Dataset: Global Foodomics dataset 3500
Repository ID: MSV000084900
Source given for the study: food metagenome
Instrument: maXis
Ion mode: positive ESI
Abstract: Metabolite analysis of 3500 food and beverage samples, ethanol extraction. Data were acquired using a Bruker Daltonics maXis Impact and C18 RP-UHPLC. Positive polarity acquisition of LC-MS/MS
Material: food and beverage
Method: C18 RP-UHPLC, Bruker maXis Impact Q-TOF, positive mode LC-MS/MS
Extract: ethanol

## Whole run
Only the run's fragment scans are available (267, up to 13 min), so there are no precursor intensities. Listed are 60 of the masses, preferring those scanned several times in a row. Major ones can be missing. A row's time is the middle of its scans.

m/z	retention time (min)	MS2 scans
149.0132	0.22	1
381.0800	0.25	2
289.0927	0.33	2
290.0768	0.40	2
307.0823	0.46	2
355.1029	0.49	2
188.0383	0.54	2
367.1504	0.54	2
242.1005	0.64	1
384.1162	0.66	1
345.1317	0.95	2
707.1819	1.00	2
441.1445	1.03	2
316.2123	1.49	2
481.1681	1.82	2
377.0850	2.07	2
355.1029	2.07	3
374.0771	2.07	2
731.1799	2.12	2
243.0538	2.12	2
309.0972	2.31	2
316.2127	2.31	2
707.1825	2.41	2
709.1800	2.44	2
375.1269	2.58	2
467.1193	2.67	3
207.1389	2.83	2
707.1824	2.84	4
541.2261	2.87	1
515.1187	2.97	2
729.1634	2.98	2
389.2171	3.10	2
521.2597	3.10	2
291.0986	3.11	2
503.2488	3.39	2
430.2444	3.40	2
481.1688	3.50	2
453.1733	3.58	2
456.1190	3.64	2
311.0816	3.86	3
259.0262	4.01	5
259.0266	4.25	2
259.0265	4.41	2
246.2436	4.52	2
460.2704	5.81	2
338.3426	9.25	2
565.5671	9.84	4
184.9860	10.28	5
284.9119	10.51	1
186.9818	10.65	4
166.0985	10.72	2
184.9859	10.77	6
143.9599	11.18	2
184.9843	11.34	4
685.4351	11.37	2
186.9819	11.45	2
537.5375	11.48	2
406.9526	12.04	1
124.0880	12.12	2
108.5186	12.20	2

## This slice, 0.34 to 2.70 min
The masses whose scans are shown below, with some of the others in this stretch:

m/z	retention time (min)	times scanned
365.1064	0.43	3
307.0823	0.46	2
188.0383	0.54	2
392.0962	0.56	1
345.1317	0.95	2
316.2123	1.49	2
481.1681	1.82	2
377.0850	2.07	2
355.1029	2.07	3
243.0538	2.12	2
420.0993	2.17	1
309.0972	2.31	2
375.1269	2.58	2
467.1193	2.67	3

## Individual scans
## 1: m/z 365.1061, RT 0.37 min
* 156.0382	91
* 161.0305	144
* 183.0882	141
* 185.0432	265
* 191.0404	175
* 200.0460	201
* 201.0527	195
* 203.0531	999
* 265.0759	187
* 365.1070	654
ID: The ion is C12H22NaO11+.
Assigned peaks:
- 183.0882 C6H15O6+
- 185.0432 C6H10NaO5+
- 203.0531 C6H12NaO6+
- 365.1070 C12H22NaO11+ precursor

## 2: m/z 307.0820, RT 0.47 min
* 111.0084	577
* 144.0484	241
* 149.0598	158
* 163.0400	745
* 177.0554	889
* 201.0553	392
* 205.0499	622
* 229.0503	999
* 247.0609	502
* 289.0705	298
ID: C15H15O7+; most likely C15H14O7 as [M+H]+. No structure assigned.
Assigned peaks:
- 111.0084 C5H3O3+
- 149.0598 C9H9O2+
- 163.0400 C9H7O3+
- 177.0554 C10H9O3+
- 201.0553 C12H9O3+
- 205.0499 C11H9O4+
- 229.0503 C13H9O4+ loss of C2H6O3
- 247.0609 C13H11O5+ loss of C2H4O2

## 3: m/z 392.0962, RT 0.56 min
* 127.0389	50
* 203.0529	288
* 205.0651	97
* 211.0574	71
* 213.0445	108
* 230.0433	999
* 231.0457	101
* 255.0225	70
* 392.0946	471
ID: C16H19NNaO9+; most likely C16H19NO9 as [M+Na]+. No structure assigned.
Assigned peaks:
- 127.0389 C6H7O3+
- 203.0529 C6H12NaO6+
- 205.0651 C15H9O+
- 213.0445 C12H7NO3+•
- 230.0433 C10H9NNaO4+
- 392.0946 C16H19NNaO9+ precursor
Candidates for C16H19NO9 [M+Na]+, with the chance of each:
- 0.16 O=C(O)CC1(OC2OC(CO)C(O)C(O)C2O)C(=O)Nc2ccccc21
- 0.84 none of these

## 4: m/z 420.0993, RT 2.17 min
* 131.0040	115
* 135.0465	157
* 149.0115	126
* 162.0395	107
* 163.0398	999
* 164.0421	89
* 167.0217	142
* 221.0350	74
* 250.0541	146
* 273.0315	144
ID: Formula C20H16F3N3O2S ([M+H]+), rings plus double bonds: 13. No structure assigned.
Assigned peaks:
- 162.0395 C6H9FNOS+
- 163.0398 C7H9F2S+
- 250.0541 C15H7FN2O+•

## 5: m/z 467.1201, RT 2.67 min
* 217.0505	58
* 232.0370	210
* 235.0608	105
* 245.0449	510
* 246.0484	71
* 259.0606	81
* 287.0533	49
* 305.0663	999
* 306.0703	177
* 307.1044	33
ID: C21H23O12+; most likely C21H22O12 as [M+H]+. No structure assigned.
Assigned peaks:
- 217.0505 C12H9O4+
- 232.0370 C12H8O5+•
- 235.0608 C12H11O5+
- 245.0449 C13H9O5+
- 259.0606 C14H11O5+
- 305.0663 C15H13O7+

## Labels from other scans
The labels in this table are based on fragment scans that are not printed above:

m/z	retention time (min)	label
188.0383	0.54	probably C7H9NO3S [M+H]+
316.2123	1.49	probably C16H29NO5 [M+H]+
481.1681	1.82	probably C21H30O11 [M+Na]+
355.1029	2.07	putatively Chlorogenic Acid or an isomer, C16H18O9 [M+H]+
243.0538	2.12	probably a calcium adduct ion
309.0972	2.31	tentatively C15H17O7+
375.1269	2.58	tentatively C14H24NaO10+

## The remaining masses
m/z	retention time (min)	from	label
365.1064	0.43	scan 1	C12H22NaO11+
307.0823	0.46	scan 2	probably C15H14O7 [M+H]+
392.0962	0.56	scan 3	probably C16H19NO9 [M+Na]+
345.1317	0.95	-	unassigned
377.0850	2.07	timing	probably [M+Na]+ of the molecule that gives 355.1029 (putatively Chlorogenic Acid or an isomer)
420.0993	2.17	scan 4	probably C20H16F3N3O2S [M+H]+
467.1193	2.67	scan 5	probably C21H22O12 [M+H]+

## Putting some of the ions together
- At 2.07 min, 2 masses probably come from one molecule, putatively Chlorogenic Acid or an isomer (C16H18O9): 355.1029 [M+H]+ and 377.0850 [M+Na]+.